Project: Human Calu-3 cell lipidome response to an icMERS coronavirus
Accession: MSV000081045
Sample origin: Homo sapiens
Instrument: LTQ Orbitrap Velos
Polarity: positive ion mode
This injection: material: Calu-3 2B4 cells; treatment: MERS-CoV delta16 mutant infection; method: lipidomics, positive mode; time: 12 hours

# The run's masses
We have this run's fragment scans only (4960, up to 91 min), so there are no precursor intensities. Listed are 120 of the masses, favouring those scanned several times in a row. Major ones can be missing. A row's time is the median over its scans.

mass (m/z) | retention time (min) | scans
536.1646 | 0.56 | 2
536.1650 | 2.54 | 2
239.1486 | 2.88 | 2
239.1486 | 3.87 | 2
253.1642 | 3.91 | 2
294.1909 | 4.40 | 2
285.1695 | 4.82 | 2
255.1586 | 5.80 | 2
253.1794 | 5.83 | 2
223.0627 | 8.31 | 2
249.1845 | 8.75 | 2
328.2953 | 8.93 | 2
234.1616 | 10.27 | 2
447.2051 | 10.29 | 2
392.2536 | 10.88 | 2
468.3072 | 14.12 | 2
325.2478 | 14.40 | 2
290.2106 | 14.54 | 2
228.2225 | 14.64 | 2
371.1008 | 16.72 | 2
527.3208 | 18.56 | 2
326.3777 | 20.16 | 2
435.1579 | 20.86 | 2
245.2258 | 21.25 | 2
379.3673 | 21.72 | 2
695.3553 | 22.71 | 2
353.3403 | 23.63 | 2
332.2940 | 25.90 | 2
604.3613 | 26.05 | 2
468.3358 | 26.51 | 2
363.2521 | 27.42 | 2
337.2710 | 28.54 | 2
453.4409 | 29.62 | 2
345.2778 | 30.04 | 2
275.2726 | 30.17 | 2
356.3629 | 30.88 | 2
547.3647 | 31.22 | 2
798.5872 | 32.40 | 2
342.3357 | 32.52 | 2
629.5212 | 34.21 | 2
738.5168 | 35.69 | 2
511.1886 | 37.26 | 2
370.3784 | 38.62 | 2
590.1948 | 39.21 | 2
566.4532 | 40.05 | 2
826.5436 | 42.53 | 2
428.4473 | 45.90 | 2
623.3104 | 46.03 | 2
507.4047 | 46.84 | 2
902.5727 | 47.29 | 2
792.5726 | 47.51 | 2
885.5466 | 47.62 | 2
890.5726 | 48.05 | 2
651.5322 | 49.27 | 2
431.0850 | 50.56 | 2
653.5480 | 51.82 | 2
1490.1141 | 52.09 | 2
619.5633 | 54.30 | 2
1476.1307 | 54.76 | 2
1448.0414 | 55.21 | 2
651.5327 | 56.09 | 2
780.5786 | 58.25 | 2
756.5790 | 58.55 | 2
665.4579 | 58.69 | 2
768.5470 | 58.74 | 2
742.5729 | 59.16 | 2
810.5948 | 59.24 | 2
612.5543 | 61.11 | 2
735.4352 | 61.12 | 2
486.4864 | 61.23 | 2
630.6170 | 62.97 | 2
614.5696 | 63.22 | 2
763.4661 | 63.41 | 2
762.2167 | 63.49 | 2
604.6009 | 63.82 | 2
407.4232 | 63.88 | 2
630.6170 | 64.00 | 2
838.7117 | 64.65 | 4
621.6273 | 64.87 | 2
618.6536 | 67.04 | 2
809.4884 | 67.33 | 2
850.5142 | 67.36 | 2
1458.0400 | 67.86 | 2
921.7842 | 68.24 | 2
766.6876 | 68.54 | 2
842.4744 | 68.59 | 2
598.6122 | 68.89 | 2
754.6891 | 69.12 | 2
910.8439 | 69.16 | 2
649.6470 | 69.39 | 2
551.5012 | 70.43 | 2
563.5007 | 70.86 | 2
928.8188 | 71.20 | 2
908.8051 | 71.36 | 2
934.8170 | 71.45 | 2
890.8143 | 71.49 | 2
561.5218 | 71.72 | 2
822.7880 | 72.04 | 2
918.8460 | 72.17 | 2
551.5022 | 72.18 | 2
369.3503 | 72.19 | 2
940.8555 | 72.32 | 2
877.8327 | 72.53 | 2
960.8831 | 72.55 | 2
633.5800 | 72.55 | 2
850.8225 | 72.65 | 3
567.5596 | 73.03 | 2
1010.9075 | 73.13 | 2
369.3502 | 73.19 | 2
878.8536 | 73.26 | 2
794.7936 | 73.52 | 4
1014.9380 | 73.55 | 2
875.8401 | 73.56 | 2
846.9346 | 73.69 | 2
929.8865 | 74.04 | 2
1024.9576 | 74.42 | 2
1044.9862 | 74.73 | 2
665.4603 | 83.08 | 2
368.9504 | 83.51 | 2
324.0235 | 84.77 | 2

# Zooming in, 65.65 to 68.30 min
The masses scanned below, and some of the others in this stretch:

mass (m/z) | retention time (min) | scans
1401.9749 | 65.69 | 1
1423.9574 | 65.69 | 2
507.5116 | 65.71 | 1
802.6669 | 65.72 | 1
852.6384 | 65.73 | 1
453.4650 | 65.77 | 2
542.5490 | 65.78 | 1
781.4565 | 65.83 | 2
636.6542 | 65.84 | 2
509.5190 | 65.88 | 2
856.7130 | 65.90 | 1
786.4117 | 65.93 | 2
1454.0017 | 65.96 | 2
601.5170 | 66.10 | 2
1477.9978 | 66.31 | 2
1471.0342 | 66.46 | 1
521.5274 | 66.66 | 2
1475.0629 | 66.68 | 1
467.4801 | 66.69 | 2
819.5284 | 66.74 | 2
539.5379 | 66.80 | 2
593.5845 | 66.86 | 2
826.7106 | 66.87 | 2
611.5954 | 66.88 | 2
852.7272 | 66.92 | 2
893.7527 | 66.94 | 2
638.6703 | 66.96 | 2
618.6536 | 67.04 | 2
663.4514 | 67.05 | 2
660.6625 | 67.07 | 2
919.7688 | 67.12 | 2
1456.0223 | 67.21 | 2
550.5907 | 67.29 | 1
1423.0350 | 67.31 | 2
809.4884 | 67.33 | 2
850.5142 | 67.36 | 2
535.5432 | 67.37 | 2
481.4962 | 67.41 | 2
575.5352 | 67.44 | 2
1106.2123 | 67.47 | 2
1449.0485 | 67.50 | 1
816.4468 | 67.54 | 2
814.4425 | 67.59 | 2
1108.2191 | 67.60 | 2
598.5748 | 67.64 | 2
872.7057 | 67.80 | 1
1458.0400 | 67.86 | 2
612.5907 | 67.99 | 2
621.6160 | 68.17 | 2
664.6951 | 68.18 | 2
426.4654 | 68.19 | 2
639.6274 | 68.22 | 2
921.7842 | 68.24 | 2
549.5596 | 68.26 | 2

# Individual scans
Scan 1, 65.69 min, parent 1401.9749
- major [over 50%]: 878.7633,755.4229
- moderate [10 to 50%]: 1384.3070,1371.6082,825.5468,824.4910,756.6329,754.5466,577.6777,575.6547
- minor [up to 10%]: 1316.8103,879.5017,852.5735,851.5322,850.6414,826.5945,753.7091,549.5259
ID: Ion formula probably C77H143O17P2+. Another ion of the same compound would help confirm this. Some main peaks are unassigned, so the spectrum may be mixed.

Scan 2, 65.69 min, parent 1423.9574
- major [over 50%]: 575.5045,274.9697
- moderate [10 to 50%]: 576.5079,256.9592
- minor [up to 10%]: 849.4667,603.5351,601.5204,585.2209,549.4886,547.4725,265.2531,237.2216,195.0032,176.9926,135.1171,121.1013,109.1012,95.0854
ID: Tentatively the lipid CL 68:4 (C77H142O17P2, [M+Na]+).
Peak assignments:
- 95.0854 C7H11+
- 237.2216 C16H29O+
- 256.9592 C3H8NaO8P2+
- 265.2531 C18H33O+
- 274.9697 C3H10NaO9P2+

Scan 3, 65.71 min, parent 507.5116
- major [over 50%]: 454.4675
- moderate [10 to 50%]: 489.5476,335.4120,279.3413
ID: Ion formula probably C34H67O2+. A better scan would help confirm this.

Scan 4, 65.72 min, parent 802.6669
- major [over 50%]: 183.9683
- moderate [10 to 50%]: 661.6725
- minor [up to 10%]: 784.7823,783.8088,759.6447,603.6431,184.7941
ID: Ion formula probably C46H93NO7P+. A better scan would help confirm this. Some main peaks are unassigned, so the spectrum may be mixed.

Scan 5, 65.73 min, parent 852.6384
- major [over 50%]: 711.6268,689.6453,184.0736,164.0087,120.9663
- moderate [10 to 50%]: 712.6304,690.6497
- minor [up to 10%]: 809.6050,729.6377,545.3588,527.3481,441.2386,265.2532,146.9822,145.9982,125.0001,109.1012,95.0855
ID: The ion is C47H92NNaO8P+.
Peak assignments:
- 145.9982 C2H6NNaO3P+
- 164.0087 C2H8NNaO4P+
- 265.2532 C18H33O+
- 711.6268 C45H84NaO4+
- 809.6050 C45H87NaO8P+ loss of C2H5N

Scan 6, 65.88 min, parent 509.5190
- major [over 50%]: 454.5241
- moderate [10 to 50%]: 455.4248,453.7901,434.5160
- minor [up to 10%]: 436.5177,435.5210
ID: Reads as inorganic or metal-containing ion.

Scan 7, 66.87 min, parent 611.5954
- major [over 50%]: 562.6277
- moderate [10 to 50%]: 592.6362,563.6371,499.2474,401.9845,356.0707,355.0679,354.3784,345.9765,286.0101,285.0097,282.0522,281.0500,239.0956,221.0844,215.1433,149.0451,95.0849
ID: Fragments with one fitting formula: 95.0849 C7H11+.

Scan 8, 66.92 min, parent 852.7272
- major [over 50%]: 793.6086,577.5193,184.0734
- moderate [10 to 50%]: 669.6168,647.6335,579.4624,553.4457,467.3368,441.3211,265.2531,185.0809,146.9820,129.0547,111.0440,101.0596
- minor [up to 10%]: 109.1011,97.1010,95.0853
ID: Fragments with one fitting formula: 129.0547 C6H9O3+, 111.0440 C6H7O2+, 109.1011 C8H13+, 97.1010 C7H13+, 95.0853 C7H11+.

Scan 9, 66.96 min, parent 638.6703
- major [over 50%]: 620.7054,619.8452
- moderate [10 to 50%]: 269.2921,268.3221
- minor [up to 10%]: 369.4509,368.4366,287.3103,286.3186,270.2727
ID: The ion is C42H86NO2+. The selected precursor is its M+2 isotope peak.

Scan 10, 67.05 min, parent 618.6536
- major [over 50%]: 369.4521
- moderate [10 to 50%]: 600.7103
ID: The ion is C42H84NO+. A better scan would help confirm this.

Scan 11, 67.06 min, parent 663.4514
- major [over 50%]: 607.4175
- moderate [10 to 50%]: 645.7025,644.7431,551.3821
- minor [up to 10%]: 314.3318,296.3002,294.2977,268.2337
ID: The ion is C42H64O4P+. A better scan would help confirm this. Some main peaks are unassigned, so the spectrum may be mixed.

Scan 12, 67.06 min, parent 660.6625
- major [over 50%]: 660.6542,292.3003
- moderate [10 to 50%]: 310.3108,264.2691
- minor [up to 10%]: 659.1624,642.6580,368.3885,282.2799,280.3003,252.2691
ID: Lipid: Cer 44:1;O2 (C44H87NO3, [M+H-H2O]+).
Peak assignments:
- 252.2691 C17H34N+
- 264.2691 C18H34N+
- 280.3003 C19H38N+
- 282.2799 C18H36NO+
- 292.3003 C20H38N+
- 310.3108 C20H40NO+
- 642.6580 C44H84NO+ loss of H2O

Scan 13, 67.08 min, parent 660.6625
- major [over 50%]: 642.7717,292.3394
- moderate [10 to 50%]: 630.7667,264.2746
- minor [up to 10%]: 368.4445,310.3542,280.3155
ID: Ion formula probably C44H86NO2+.

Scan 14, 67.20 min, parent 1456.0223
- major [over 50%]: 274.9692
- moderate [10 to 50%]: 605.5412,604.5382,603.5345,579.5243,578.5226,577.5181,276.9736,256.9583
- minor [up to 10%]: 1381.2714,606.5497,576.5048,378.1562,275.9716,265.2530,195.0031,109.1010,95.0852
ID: Ion formula probably C81H149O17P2+. Another ion of the same compound would help confirm this. Some main peaks are unassigned, so the spectrum may be mixed.

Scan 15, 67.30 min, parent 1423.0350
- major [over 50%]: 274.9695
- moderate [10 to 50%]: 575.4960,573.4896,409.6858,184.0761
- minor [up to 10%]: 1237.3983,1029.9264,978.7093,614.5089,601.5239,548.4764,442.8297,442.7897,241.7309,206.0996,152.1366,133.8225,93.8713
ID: Ion formula probably C77H150NO17P2+. A better scan would help confirm this.
Peak assignments:
- 184.0761 C12H10NO+

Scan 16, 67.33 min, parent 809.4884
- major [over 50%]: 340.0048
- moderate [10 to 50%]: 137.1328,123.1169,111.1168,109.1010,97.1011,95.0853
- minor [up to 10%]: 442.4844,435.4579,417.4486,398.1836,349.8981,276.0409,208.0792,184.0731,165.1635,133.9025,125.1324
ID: Fragments with one fitting formula: 137.1328 C10H17+, 125.1324 C9H17+, 123.1169 C9H15+, 111.1168 C8H15+, 109.1010 C8H13+, 97.1011 C7H13+, 95.0853 C7H11+.

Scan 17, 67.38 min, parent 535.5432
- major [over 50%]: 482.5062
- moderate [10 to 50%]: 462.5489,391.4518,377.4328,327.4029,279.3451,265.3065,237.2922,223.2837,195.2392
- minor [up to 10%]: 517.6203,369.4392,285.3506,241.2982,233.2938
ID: Reads as inorganic or metal-containing ion. A better scan would help confirm this.

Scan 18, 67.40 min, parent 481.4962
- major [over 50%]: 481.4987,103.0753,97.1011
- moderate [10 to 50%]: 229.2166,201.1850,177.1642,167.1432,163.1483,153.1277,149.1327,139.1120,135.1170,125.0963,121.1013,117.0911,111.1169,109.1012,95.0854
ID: Ion formula probably C32H65O2+.
Peak assignments:
- 95.0854 C7H11+
- 97.1011 C7H13+
- 103.0753 C5H11O2+
- 109.1012 C8H13+
- 111.1169 C8H15+
- 117.0911 C6H13O2+
- 121.1013 C9H13+
- 125.0963 C8H13O+
- 135.1170 C10H15+
- 139.1120 C9H15O+
- 149.1327 C11H17+
- 153.1277 C10H17O+
- 163.1483 C12H19+
- 167.1432 C11H19O+
- 177.1642 C13H21+
- 201.1850 C12H25O2+
- 229.2166 C14H29O2+
- 481.4987 C32H65O2+ (precursor)

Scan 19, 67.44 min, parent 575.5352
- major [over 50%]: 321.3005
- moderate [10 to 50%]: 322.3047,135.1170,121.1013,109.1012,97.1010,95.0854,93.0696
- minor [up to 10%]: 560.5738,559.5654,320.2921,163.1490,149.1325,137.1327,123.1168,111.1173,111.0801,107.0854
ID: Fragments with one fitting formula: 149.1325 C11H17+, 137.1327 C10H17+, 135.1170 C10H15+, 123.1168 C9H15+, 121.1013 C9H13+, 111.1173 C8H15+, 109.1012 C8H13+, 107.0854 C8H11+, 97.1010 C7H13+, 95.0854 C7H11+, 93.0696 C7H9+.

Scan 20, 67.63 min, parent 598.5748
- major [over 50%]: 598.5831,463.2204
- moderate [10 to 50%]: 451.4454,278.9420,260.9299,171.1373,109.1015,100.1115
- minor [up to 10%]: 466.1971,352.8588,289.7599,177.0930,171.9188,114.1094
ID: Fragments with one fitting formula: 109.1015 C8H13+, 100.1115 C6H14N+.

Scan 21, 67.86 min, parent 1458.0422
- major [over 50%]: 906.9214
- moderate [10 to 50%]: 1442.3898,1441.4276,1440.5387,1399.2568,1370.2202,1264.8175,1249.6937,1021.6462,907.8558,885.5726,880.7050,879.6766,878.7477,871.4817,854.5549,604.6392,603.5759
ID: Ion formula probably C81H151O17P2+. Another ion of the same compound would help confirm this. Some main peaks are unassigned, so the spectrum may be mixed.

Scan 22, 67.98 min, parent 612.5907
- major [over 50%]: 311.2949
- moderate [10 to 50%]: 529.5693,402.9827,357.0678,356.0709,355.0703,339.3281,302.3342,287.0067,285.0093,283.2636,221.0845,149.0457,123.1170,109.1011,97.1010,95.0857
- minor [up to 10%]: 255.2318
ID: Ion C38H78NO4+, likely [M+NH4]+ of C38H74O4; structure open.

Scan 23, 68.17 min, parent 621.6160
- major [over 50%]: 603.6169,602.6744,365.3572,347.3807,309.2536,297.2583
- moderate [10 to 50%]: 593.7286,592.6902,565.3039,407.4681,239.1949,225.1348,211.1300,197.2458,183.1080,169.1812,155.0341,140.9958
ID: Fragments with one fitting formula: 155.0341 C7H7O4+.

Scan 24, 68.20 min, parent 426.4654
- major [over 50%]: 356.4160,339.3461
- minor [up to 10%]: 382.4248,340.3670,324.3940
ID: The ion is C28H60NO+. A better scan would help confirm this. Some main peaks are unassigned, so the spectrum may be mixed.

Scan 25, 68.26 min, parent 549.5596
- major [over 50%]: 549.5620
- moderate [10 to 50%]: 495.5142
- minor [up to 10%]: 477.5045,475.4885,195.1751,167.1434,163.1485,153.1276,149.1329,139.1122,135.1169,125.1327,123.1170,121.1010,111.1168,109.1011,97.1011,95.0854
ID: Ion formula probably C37H73O2+.
Peak assignments:
- 95.0854 C7H11+
- 97.1011 C7H13+
- 109.1011 C8H13+
- 111.1168 C8H15+
- 123.1170 C9H15+
- 125.1327 C9H17+
- 135.1169 C10H15+
- 139.1122 C9H15O+
- 149.1329 C11H17+
- 153.1276 C10H17O+
- 167.1434 C11H19O+
- 475.4885 C33H63O+ loss of C4H10O
- 495.5142 C33H67O2+ loss of C4H6
- 549.5620 C37H73O2+ (precursor)

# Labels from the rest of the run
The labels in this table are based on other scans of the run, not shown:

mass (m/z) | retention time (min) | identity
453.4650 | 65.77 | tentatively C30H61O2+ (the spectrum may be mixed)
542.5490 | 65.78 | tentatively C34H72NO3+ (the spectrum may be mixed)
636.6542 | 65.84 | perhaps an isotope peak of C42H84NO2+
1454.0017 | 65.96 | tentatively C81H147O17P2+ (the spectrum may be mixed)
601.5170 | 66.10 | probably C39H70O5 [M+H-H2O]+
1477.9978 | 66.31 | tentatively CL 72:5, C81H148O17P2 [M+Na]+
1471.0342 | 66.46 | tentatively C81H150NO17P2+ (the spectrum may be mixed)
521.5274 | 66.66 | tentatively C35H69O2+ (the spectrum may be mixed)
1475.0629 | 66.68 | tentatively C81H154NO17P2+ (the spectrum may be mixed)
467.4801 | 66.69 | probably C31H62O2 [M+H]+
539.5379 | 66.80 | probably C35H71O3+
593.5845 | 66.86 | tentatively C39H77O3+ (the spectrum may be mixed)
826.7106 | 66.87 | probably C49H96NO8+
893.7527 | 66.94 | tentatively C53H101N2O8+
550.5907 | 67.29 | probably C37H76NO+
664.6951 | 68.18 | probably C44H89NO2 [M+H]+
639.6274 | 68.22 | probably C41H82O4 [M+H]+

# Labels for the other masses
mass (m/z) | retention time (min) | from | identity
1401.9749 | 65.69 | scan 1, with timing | probably [M+H]+ of the molecule that gives 1423.9574 (tentatively CL 68:4)
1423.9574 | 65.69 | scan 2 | tentatively CL 68:4, C77H142O17P2 [M+Na]+
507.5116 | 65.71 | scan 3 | tentatively C34H67O2+
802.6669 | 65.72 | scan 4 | tentatively C46H93NO7P+ (the spectrum may be mixed)
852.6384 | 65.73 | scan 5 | C47H92NNaO8P+
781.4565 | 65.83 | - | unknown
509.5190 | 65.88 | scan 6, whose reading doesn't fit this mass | unknown
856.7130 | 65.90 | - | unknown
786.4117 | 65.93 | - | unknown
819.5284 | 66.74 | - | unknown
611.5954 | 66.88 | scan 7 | unknown
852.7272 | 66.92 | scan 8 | unknown
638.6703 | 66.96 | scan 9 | perhaps an isotope peak of C42H86NO2+
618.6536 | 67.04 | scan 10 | probably C42H84NO+
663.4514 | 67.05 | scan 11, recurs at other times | probably C42H64O4P+ (the spectrum may be mixed) (perhaps background, or a peak's tail)
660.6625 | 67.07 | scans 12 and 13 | Cer 44:1;O2, C44H87NO3 [M+H-H2O]+
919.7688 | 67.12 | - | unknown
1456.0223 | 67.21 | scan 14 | tentatively C81H149O17P2+ (the spectrum may be mixed)
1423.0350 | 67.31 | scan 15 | tentatively C77H150NO17P2+
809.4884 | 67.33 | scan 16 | unknown
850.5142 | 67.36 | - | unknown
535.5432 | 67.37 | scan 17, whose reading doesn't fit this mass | unknown
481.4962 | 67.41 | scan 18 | tentatively C32H65O2+
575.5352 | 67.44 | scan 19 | unknown
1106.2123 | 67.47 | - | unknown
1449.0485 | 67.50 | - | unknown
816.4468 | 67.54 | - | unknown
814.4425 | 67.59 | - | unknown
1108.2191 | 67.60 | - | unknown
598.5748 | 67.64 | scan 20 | unknown
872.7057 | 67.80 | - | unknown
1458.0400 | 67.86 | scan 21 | tentatively C81H151O17P2+ (the spectrum may be mixed)
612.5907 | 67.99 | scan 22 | probably C38H74O4 [M+NH4]+
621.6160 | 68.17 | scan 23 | unknown
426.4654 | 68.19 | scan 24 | probably C28H60NO+ (the spectrum may be mixed)
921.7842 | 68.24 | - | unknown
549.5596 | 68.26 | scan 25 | tentatively C37H73O2+

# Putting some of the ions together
- At 65.69 min, 2 masses probably come from one molecule, tentatively CL 68:4 (C77H142O17P2): 1423.9574 [M+Na]+ and 1401.9749 [M+H]+.